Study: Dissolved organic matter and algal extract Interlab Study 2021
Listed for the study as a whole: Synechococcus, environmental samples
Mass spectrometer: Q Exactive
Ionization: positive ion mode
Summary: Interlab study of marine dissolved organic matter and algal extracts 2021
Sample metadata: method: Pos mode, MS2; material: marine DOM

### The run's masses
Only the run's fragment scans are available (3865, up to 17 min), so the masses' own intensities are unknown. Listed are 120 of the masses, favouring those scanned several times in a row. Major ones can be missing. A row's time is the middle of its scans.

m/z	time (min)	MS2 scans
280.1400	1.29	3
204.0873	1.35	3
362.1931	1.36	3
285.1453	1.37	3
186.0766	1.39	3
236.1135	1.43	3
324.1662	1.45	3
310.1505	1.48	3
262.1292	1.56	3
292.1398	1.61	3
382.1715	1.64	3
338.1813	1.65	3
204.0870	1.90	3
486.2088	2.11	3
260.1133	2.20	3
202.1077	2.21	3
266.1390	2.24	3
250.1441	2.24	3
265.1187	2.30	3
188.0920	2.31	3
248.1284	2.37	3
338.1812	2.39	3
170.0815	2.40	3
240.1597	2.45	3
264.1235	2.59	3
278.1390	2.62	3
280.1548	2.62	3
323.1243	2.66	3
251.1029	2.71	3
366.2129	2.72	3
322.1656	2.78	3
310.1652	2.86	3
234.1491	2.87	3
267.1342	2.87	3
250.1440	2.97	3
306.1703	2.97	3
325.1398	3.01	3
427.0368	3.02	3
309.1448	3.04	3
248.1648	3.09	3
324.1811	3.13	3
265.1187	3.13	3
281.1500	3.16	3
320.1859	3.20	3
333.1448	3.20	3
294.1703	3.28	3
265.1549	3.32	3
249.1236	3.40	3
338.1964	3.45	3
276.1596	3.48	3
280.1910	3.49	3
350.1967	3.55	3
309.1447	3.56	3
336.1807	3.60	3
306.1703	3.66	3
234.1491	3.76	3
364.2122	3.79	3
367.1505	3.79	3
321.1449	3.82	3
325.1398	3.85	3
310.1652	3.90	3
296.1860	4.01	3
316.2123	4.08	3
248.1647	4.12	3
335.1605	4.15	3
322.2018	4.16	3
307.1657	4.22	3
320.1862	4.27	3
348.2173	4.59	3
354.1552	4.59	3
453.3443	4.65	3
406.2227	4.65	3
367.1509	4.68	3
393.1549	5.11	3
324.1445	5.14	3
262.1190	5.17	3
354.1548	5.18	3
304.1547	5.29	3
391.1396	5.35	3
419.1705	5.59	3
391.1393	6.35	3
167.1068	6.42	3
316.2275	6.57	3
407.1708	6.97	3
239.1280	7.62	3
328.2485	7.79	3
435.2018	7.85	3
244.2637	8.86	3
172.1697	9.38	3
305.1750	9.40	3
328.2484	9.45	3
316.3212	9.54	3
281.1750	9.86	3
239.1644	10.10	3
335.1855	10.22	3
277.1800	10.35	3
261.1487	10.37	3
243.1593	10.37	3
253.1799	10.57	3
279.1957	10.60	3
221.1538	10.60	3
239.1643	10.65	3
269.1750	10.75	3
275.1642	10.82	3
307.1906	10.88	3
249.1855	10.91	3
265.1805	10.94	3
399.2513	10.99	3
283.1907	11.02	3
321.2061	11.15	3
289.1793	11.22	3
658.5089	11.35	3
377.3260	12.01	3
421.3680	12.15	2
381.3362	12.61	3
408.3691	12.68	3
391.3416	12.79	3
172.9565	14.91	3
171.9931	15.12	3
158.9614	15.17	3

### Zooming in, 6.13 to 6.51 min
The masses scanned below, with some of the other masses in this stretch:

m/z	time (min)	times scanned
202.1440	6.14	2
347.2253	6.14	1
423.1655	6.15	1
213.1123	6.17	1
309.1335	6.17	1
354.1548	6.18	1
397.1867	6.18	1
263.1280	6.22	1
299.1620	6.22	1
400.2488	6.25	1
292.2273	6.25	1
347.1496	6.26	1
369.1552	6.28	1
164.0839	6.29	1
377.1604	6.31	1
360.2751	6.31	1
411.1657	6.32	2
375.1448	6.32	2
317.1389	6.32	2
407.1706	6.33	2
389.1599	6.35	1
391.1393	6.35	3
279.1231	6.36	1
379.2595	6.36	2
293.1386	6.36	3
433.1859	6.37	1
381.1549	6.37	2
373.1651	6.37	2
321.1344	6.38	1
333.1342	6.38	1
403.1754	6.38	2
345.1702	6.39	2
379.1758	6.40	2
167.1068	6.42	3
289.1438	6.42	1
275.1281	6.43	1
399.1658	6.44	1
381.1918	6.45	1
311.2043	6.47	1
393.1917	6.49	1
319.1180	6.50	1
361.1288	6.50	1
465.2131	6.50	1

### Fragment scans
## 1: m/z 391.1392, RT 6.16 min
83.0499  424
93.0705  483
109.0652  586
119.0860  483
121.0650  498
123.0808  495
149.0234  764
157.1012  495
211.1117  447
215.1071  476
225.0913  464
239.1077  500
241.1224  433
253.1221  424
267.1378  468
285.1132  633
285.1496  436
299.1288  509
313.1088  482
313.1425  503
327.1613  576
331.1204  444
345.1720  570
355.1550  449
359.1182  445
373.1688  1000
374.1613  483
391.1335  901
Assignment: Ion formula probably C20H23O8+.
Peaks: 83.0499 C5H7O+ | 93.0705 C7H9+ | 109.0652 C7H9O+ | 119.0860 C9H11+ | 121.0650 C8H9O+ | 149.0234 C8H5O3+ | 157.1012 C12H13+ | 211.1117 C15H15O+ | 215.1071 C14H15O2+ | 225.0913 C15H13O2+ | 239.1077 C16H15O2+ | 241.1224 C16H17O2+ | 253.1221 C17H17O2+ | 267.1378 C18H19O2+ | 285.1132 C17H17O4+ | 285.1496 C18H21O3+ | 299.1288 C18H19O4+ loss of C2H4O4 | 313.1088 C18H17O5+ loss of C2H6O3 | 331.1204 C18H19O6+ loss of C2H4O2

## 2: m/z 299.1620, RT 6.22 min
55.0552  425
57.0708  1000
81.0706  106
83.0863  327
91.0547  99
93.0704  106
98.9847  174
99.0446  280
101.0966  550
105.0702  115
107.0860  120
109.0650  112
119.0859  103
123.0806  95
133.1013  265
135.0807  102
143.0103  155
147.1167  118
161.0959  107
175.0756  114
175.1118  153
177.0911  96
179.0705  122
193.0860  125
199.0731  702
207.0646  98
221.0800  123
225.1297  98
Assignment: Likely Bis(2-butoxyethyl) hydrogen phosphate, CCCCOCCOP(=O)(O)OCCOCCCC or a close isomer (C12H27O6P, [M+H]+). Likely class: Organic phosphoric acids and derivatives.
Possible structures for C12H27O6P [M+H]+ (probability): Bis(2-butoxyethyl) hydrogen phosphate, CCCCOCCOP(=O)(O)OCCOCCCC: 0.43 | not listed: 0.57
Peaks: 55.0552 C4H7+ | 57.0708 C4H9+ | 81.0706 C6H9+ | 83.0863 C6H11+ | 91.0547 C7H7+ | 93.0704 C7H9+ | 98.9847 H4O4P+ | 99.0446 C5H7O2+ | 101.0966 C6H13O+ | 105.0702 C8H9+ | 107.0860 C8H11+ | 109.0650 C7H9O+ | 119.0859 C9H11+ | 135.0807 C9H11O+ | 143.0103 C2H8O5P+ | 147.1167 C11H15+ | 161.0959 C11H13O+ | 177.0911 C11H13O2+ | 199.0731 C6H16O5P+

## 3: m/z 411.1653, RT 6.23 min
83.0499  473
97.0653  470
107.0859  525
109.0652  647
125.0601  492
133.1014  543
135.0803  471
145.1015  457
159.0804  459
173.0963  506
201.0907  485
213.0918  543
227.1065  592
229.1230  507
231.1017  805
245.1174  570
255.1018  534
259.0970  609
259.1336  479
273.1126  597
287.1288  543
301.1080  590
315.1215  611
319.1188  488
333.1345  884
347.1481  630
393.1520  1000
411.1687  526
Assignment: Likely formula C20H26O9 ([M+H]+, ion C20H27O9+).
Peaks: 83.0499 C5H7O+ | 97.0653 C6H9O+ | 107.0859 C8H11+ | 109.0652 C7H9O+ | 125.0601 C7H9O2+ | 135.0803 C9H11O+ | 145.1015 C11H13+ | 159.0804 C11H11O+ | 173.0963 C12H13O+ | 201.0907 C13H13O2+ | 213.0918 C14H13O2+ | 227.1065 C15H15O2+ | 229.1230 C15H17O2+ | 231.1017 C14H15O3+ | 245.1174 C15H17O3+ | 259.0970 C15H15O4+ | 259.1336 C16H19O3+ | 273.1126 C16H17O4+ | 287.1288 C17H19O4+ | 301.1080 C17H17O5+ | 319.1188 C17H19O6+ loss of C3H8O3 | 333.1345 C18H21O6+ loss of C2H6O3 | 411.1687 precursor

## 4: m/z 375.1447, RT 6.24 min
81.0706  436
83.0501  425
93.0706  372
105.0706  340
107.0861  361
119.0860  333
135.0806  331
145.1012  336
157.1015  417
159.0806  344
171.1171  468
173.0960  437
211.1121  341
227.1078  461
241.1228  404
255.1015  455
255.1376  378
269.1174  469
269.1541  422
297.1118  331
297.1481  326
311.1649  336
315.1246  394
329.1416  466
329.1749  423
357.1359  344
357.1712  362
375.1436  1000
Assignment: Likely formula C20H22O7 ([M+H]+, ion C20H23O7+).
Peaks: 81.0706 C6H9+ | 83.0501 C5H7O+ | 93.0706 C7H9+ | 105.0706 C8H9+ | 107.0861 C8H11+ | 119.0860 C9H11+ | 135.0806 C9H11O+ | 145.1012 C11H13+ | 157.1015 C12H13+ | 159.0806 C11H11O+ | 171.1171 C13H15+ | 173.0960 C12H13O+ | 211.1121 C15H15O+ | 227.1078 C15H15O2+ | 241.1228 C16H17O2+ | 255.1015 C16H15O3+ | 255.1376 C17H19O2+ | 269.1174 C17H17O3+ | 269.1541 C18H21O2+ | 297.1118 C18H17O4+ loss of C2H6O3 | 297.1481 C19H21O3+ loss of CH2O4 | 315.1246 C18H19O5+ loss of C2H4O2 | 357.1359 C20H21O6+ loss of H2O | 375.1436 precursor

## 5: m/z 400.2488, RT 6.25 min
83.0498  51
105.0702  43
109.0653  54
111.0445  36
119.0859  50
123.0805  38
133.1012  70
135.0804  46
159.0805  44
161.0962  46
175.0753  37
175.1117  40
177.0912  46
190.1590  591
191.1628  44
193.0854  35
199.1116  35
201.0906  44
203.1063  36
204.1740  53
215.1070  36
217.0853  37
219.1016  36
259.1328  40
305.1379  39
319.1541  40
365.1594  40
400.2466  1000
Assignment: Ranked ion formulas (unconfirmed): C24H34NO4+ 0.82. The first would be C24H33NO4 as [M+H]+. Under C24H34NO4+: fragment formulas: 259.1328 C16H19O3+, 219.1016 C13H15O3+, 215.1070 C14H15O2+, 203.1063 C13H15O2+, 201.0906 C13H13O2+, 199.1116 C14H15O+, 190.1590 C13H20N+, 177.0912 C11H13O2+, 175.1117 C12H15O+, 175.0753 C11H11O2+, 161.0962 C11H13O+, 159.0805 C11H11O+, 135.0804 C9H11O+, 119.0859 C9H11+, 111.0445 C6H7O2+, 109.0653 C7H9O+, 105.0702 C8H9+, 83.0498 C5H7O+.

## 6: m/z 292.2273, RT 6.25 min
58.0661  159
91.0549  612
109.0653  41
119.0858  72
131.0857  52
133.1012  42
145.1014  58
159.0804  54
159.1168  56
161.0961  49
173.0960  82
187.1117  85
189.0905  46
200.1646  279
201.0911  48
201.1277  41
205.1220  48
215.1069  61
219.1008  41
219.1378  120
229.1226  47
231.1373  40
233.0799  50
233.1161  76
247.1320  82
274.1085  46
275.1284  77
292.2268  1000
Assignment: Likely formula C18H30NO2 ([M]+, ion C18H30NO2+).
Possible structures for C18H30NO2 [M]+ (probability): C[N+](C)(CCCCCCCCC(=O)O)Cc1ccccc1 (in silico): 0.17 | not listed: 0.83
Peaks: 58.0661 C3H8N+ | 91.0549 C7H7+ | 109.0653 C7H9O+ | 119.0858 C9H11+ | 131.0857 C10H11+ | 145.1014 C11H13+ | 159.0804 C11H11O+ | 159.1168 C12H15+ | 161.0961 C11H13O+ | 200.1646 C11H22NO2+ loss of C7H8 | 205.1220 C13H17O2+ loss of C5H13N | 219.1378 C14H19O2+ loss of C4H11N | 292.2268 precursor

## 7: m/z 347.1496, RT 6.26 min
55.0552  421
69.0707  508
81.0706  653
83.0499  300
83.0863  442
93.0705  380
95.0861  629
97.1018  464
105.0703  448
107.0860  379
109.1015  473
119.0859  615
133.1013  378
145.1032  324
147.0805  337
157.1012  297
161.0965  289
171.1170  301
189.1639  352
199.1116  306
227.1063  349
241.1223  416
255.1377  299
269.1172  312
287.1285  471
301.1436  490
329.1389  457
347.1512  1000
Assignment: Composition C19H23O6+; not identified further.
Peaks: 55.0552 C4H7+ | 69.0707 C5H9+ | 81.0706 C6H9+ | 83.0499 C5H7O+ | 83.0863 C6H11+ | 93.0705 C7H9+ | 95.0861 C7H11+ | 97.1018 C7H13+ | 105.0703 C8H9+ | 107.0860 C8H11+ | 109.1015 C8H13+ | 119.0859 C9H11+ | 147.0805 C10H11O+ | 157.1012 C12H13+ | 161.0965 C11H13O+ | 171.1170 C13H15+ | 199.1116 C14H15O+ | 227.1063 C15H15O2+ | 241.1223 C16H17O2+ | 255.1377 C17H19O2+ loss of C2H4O4 | 269.1172 C17H17O3+ loss of C2H6O3 | 287.1285 C17H19O4+ loss of C2H4O2 | 301.1436 C18H21O4+ loss of CH2O2 | 329.1389 C19H21O5+ loss of H2O | 347.1512 precursor

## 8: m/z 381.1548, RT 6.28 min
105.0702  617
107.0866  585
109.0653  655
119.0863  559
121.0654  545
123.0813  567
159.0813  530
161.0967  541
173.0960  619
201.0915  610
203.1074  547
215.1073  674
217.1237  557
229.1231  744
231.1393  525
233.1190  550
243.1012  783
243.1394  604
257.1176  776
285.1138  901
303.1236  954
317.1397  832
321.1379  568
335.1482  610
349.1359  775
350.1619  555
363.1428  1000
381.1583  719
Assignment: Ion formula probably C19H25O8+.
Possible structures for C19H24O8 [M+H]+ (probability): 8-Oxodiacetoxyscirpenol, CC(=O)OCC12CC(=O)C(C)=CC1OC1C(O)C(OC(C)=O)C2(C)C12CO2: 0.05 | CC(=O)OCC1=C2C(OC(C)=O)CC(C)C(=O)CCC3(C)OC3C2OC1=O: 0.05 | not listed: 0.90
Peaks: 105.0702 C8H9+ | 107.0866 C8H11+ | 109.0653 C7H9O+ | 119.0863 C9H11+ | 121.0654 C8H9O+ | 159.0813 C11H11O+ | 161.0967 C11H13O+ | 173.0960 C12H13O+ | 201.0915 C13H13O2+ | 203.1074 C13H15O2+ | 215.1073 C14H15O2+ | 217.1237 C14H17O2+ | 229.1231 C15H17O2+ | 231.1393 C15H19O2+ | 233.1190 C14H17O3+ | 243.1012 C15H15O3+ | 243.1394 C16H19O2+ | 257.1176 C16H17O3+ | 285.1138 C17H17O4+ | 303.1236 C17H19O5+ loss of C2H6O3 | 317.1397 C18H21O5+ loss of CH2O2 + H2O | 335.1482 C18H23O6+ loss of CH2O2 | 381.1583 precursor

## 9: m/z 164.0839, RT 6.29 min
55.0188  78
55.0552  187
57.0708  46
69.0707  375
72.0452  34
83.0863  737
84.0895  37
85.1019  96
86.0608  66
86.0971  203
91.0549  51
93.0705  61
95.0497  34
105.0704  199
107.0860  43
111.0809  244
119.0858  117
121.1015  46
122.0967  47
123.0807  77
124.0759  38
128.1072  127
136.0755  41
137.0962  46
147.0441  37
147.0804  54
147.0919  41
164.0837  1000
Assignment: Precursor loses HCl to 128.1072. Small ions: 119.0858 C9H11+, 107.0860 C8H11+, 105.0704 C8H9+, 93.0705 C7H9+, 91.0549 C7H7+, 86.0971 C5H12N+, 86.0608 C4H8NO+, 85.1019 C6H13+, 83.0863 C6H11+, 69.0707 C5H9+, 57.0708 C4H9+, 55.0552 C4H7+, 55.0188 C3H3O+. Often a marker: 86.0971 (leucine or isoleucine immonium); isomers are possible.

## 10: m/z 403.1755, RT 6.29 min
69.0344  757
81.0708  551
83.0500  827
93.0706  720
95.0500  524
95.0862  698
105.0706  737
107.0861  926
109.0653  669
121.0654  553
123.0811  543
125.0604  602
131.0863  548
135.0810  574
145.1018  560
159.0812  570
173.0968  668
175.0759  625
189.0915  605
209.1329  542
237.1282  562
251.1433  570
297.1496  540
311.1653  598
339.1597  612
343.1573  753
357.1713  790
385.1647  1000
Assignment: Likely formula C22H26O7 ([M+H]+, ion C22H27O7+).
Peaks: 69.0344 C4H5O+ | 81.0708 C6H9+ | 83.0500 C5H7O+ | 93.0706 C7H9+ | 95.0500 C6H7O+ | 95.0862 C7H11+ | 105.0706 C8H9+ | 107.0861 C8H11+ | 109.0653 C7H9O+ | 121.0654 C8H9O+ | 125.0604 C7H9O2+ | 131.0863 C10H11+ | 135.0810 C9H11O+ | 145.1018 C11H13+ | 159.0812 C11H11O+ | 173.0968 C12H13O+ | 175.0759 C11H11O2+ | 189.0915 C12H13O2+ | 209.1329 C16H17+ | 237.1282 C17H17O+ | 251.1433 C18H19O+ | 297.1496 C19H21O3+ | 311.1653 C20H23O3+ loss of C2H4O4 | 339.1597 C21H23O4+ loss of CH2O2 + H2O | 343.1573 C20H23O5+ loss of C2H4O2 | 357.1713 C21H25O5+ loss of CH2O2 | 385.1647 C22H25O6+ loss of H2O

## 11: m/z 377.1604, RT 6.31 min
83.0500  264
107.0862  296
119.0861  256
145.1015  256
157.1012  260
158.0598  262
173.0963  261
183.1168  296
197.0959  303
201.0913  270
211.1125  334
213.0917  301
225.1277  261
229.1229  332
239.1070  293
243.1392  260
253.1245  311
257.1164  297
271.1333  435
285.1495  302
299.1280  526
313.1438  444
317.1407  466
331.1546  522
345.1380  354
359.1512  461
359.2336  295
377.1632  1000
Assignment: Composition C20H25O7+; not identified further.
Peaks: 83.0500 C5H7O+ | 107.0862 C8H11+ | 119.0861 C9H11+ | 145.1015 C11H13+ | 157.1012 C12H13+ | 173.0963 C12H13O+ | 183.1168 C14H15+ | 197.0959 C14H13O+ | 201.0913 C13H13O2+ | 211.1125 C15H15O+ | 213.0917 C14H13O2+ | 225.1277 C16H17O+ | 229.1229 C15H17O2+ | 239.1070 C16H15O2+ | 243.1392 C16H19O2+ | 253.1245 C17H17O2+ | 271.1333 C17H19O3+ | 285.1495 C18H21O3+ loss of C2H4O4 | 299.1280 C18H19O4+ loss of C2H6O3 | 313.1438 C19H21O4+ loss of CH2O2 + H2O | 317.1407 C18H21O5+ loss of C2H4O2 | 331.1546 C19H23O5+ loss of CH2O2 | 359.1512 C20H23O6+ loss of H2O | 377.1632 precursor

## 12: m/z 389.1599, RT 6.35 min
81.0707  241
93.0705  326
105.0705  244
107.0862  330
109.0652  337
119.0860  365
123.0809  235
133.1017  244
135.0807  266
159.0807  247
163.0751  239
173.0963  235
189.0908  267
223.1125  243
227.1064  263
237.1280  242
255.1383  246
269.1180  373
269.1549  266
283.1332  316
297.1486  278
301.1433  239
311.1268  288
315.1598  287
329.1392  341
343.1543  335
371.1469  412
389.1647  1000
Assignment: Composition C21H25O7+; not identified further.
Possible structures for C21H24O7 [M+H]+ (probability): 11,12-Epoxypukalide, C=C(C)C1CCC23OC2C(CC2(C)OC2c2cc(C(=O)OC)c(o2)C1)OC3=O: 0.08 | COC1=CC(=O)C2CC3OC(=O)CC4C(C)=C(OC)C(=O)C(C2(C)C1=O)C34C: 0.03 | Basiliolide B, C=CC1(C)CCC2C(C)(C(=O)OC)C3C=C4C=C(OC)OC(=O)C1C42OC3=O: 0.03 | not listed: 0.86
Peaks: 81.0707 C6H9+ | 93.0705 C7H9+ | 105.0705 C8H9+ | 107.0862 C8H11+ | 109.0652 C7H9O+ | 119.0860 C9H11+ | 135.0807 C9H11O+ | 159.0807 C11H11O+ | 163.0751 C10H11O2+ | 173.0963 C12H13O+ | 189.0908 C12H13O2+ | 223.1125 C16H15O+ | 227.1064 C15H15O2+ | 237.1280 C17H17O+ | 255.1383 C17H19O2+ | 269.1180 C17H17O3+ | 269.1549 C18H21O2+ | 283.1332 C18H19O3+ | 297.1486 C19H21O3+ loss of C2H4O4 | 301.1433 C18H21O4+ loss of C3H4O3 | 315.1598 C19H23O4+ loss of C2H2O3 | 329.1392 C19H21O5+ loss of C2H4O2 | 343.1543 C20H23O5+ loss of CH2O2 | 389.1647 precursor

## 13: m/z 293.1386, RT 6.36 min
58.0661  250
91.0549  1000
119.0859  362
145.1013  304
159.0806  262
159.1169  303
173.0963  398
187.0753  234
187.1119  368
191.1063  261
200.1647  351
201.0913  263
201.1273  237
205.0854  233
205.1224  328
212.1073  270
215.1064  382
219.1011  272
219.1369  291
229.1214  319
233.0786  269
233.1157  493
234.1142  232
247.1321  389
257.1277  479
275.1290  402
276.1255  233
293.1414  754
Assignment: Composition C16H21O5+; not identified further.
Peaks: 91.0549 C7H7+ | 119.0859 C9H11+ | 145.1013 C11H13+ | 159.0806 C11H11O+ | 159.1169 C12H15+ | 173.0963 C12H13O+ | 187.0753 C12H11O2+ | 187.1119 C13H15O+ | 191.1063 C12H15O2+ | 201.0913 C13H13O2+ loss of C3H8O3 | 201.1273 C14H17O+ loss of C2H4O4 | 205.1224 C13H17O2+ loss of C3H4O3 | 215.1064 C14H15O2+ loss of C2H6O3 | 275.1290 C16H19O4+ loss of H2O | 293.1414 precursor

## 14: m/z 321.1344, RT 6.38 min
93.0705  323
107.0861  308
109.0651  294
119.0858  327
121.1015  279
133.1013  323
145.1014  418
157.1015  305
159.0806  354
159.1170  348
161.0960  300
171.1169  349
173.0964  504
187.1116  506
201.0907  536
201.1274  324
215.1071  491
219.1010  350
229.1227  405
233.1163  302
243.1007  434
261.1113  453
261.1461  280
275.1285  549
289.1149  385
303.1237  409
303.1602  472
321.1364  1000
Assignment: Likely formula C17H20O6 ([M+H]+, ion C17H21O6+).
Peaks: 93.0705 C7H9+ | 107.0861 C8H11+ | 109.0651 C7H9O+ | 119.0858 C9H11+ | 145.1014 C11H13+ | 157.1015 C12H13+ | 159.0806 C11H11O+ | 159.1170 C12H15+ | 161.0960 C11H13O+ | 171.1169 C13H15+ | 173.0964 C12H13O+ | 187.1116 C13H15O+ | 201.0907 C13H13O2+ | 201.1274 C14H17O+ | 215.1071 C14H15O2+ | 229.1227 C15H17O2+ loss of C2H4O4 | 275.1285 C16H19O4+ loss of CH2O2 | 303.1237 C17H19O5+ loss of H2O | 321.1364 precursor

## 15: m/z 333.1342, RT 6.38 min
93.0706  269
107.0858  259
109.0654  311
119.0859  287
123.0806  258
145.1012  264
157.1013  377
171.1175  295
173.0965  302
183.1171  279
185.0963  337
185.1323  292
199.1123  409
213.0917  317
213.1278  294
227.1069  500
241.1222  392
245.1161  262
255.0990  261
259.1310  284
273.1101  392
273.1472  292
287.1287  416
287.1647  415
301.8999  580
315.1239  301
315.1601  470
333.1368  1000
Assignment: Composition C18H21O6+; not identified further.
Peaks: 93.0706 C7H9+ | 107.0858 C8H11+ | 109.0654 C7H9O+ | 119.0859 C9H11+ | 145.1012 C11H13+ | 157.1013 C12H13+ | 171.1175 C13H15+ | 173.0965 C12H13O+ | 183.1171 C14H15+ | 185.0963 C13H13O+ | 185.1323 C14H17+ | 199.1123 C14H15O+ | 213.0917 C14H13O2+ | 213.1278 C15H17O+ | 227.1069 C15H15O2+ | 241.1222 C16H17O2+ loss of C2H4O4 | 287.1287 C17H19O4+ loss of CH2O2 | 315.1239 C18H19O5+ loss of H2O | 333.1368 precursor

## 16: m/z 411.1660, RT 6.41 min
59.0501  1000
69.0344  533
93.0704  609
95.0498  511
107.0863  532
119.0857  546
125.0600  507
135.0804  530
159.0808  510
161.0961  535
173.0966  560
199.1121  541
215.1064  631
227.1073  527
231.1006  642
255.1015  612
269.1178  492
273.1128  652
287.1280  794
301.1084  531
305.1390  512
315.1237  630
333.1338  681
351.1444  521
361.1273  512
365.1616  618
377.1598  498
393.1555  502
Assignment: Likely formula C20H26O9 ([M+H]+, ion C20H27O9+).
Peaks: 59.0501 C3H7O+ | 69.0344 C4H5O+ | 93.0704 C7H9+ | 95.0498 C6H7O+ | 107.0863 C8H11+ | 119.0857 C9H11+ | 125.0600 C7H9O2+ | 135.0804 C9H11O+ | 159.0808 C11H11O+ | 161.0961 C11H13O+ | 173.0966 C12H13O+ | 199.1121 C14H15O+ | 215.1064 C14H15O2+ | 227.1073 C15H15O2+ | 269.1178 C17H17O3+ | 273.1128 C16H17O4+ | 287.1280 C17H19O4+ | 301.1084 C17H17O5+ | 305.1390 C17H21O5+ | 315.1237 C18H19O5+ | 333.1338 C18H21O6+ loss of C2H6O3 | 351.1444 C18H23O7+ loss of C2H4O2 | 365.1616 C19H25O7+ loss of CH2O2 | 393.1555 C20H25O8+ loss of H2O

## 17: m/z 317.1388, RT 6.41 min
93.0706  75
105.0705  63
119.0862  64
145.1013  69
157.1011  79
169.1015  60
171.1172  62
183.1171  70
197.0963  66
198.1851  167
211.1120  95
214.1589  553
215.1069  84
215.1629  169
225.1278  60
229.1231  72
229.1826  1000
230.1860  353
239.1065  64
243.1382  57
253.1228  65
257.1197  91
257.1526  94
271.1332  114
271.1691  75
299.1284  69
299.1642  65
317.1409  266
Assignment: Composition C18H21O5+; not identified further.

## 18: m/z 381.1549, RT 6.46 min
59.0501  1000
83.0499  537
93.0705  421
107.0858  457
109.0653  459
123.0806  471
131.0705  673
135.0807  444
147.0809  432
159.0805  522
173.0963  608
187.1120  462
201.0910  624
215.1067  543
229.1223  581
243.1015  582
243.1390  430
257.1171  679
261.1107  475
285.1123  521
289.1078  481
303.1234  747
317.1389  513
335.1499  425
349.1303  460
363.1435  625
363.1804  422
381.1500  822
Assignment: Likely formula C19H24O8 ([M+H]+, ion C19H25O8+).
Peaks: 59.0501 C3H7O+ | 83.0499 C5H7O+ | 93.0705 C7H9+ | 107.0858 C8H11+ | 109.0653 C7H9O+ | 131.0705 C6H11O3+ | 135.0807 C9H11O+ | 147.0809 C10H11O+ | 159.0805 C11H11O+ | 173.0963 C12H13O+ | 187.1120 C13H15O+ | 201.0910 C13H13O2+ | 215.1067 C14H15O2+ | 229.1223 C15H17O2+ | 243.1015 C15H15O3+ | 243.1390 C16H19O2+ | 257.1171 C16H17O3+ | 285.1123 C17H17O4+ | 289.1078 C16H17O5+ loss of C3H8O3 | 303.1234 C17H19O5+ loss of C2H6O3 | 317.1389 C18H21O5+ loss of CH2O2 + H2O | 335.1499 C18H23O6+ loss of CH2O2 | 349.1303 C18H21O7+ loss of CH4O | 363.1435 C19H23O7+ loss of H2O

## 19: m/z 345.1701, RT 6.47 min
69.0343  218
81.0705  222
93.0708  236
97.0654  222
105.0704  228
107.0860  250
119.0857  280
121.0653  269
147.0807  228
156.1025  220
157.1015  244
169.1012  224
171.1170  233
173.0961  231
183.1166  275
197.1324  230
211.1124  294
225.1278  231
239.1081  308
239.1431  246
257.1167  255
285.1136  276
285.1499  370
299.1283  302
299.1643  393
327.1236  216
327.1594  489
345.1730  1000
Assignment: Composition C20H25O5+; not identified further.
Peaks: 69.0343 C4H5O+ | 81.0705 C6H9+ | 93.0708 C7H9+ | 97.0654 C6H9O+ | 105.0704 C8H9+ | 107.0860 C8H11+ | 119.0857 C9H11+ | 121.0653 C8H9O+ | 147.0807 C10H11O+ | 157.1015 C12H13+ | 169.1012 C13H13+ | 171.1170 C13H15+ | 173.0961 C12H13O+ | 183.1166 C14H15+ | 197.1324 C15H17+ | 211.1124 C15H15O+ | 225.1278 C16H17O+ | 239.1081 C16H15O2+ | 239.1431 C17H19O+ | 257.1167 C16H17O3+ loss of C4H8O2 | 285.1136 C17H17O4+ loss of C3H8O | 285.1499 C18H21O3+ loss of C2H4O2 | 299.1283 C18H19O4+ loss of C2H6O | 299.1643 C19H23O3+ loss of CH2O2 | 327.1594 C20H23O4+ loss of H2O | 345.1730 precursor

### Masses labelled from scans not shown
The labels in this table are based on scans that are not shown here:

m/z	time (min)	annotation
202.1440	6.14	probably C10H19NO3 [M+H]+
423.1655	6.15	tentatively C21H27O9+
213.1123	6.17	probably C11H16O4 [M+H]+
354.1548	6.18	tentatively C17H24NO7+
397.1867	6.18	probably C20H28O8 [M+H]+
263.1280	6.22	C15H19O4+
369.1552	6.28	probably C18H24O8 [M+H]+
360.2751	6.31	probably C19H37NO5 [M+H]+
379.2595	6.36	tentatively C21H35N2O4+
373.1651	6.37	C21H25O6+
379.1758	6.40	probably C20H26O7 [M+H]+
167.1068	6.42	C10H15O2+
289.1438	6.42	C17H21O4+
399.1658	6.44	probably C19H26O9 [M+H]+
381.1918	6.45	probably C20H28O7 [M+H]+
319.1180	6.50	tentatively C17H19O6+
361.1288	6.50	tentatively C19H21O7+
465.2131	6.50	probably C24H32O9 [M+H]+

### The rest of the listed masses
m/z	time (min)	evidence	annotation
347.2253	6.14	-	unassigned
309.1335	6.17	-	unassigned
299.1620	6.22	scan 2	likely Bis(2-butoxyethyl) hydrogen phosphate or an isomer, C12H27O6P [M+H]+, usually a lab contaminant
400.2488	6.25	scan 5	unassigned
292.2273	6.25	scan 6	probably C18H30NO2 [M]+
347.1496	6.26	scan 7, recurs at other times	C19H23O6+ (perhaps background, or a peak's tail)
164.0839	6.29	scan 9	unassigned
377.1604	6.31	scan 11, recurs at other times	C20H25O7+ (perhaps background, or a peak's tail)
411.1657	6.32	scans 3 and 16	probably C20H26O9 [M+H]+
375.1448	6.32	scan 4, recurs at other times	probably C20H22O7 [M+H]+ (perhaps background, or a peak's tail)
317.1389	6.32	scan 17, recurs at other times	probably C18H21O5+ (perhaps background, or a peak's tail)
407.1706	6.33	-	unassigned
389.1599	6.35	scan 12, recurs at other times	C21H25O7+ (perhaps background, or a peak's tail)
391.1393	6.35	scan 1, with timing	tentatively C20H23O8+, though it may just be [M+Na]+ of the molecule that gives 369.1552 (C18H24O8)
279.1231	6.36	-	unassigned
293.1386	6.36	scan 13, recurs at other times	C16H21O5+ (perhaps background, or a peak's tail)
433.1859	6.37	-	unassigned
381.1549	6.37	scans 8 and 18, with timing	probably [M+H-H2O]+ of the molecule that gives 399.1658 (C19H26O9)
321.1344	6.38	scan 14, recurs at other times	probably C17H20O6 [M+H]+ (perhaps background, or a peak's tail)
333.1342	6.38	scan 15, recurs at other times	C18H21O6+ (perhaps background, or a peak's tail)
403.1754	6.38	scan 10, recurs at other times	probably C22H26O7 [M+H]+ (perhaps background, or a peak's tail)
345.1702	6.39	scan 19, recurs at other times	C20H25O5+ (perhaps background, or a peak's tail)
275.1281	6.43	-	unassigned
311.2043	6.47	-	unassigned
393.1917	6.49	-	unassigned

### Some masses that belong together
- At 6.44 min, 2 masses probably come from one molecule, C19H26O9: 399.1658 [M+H]+ and 381.1549 [M+H-H2O]+.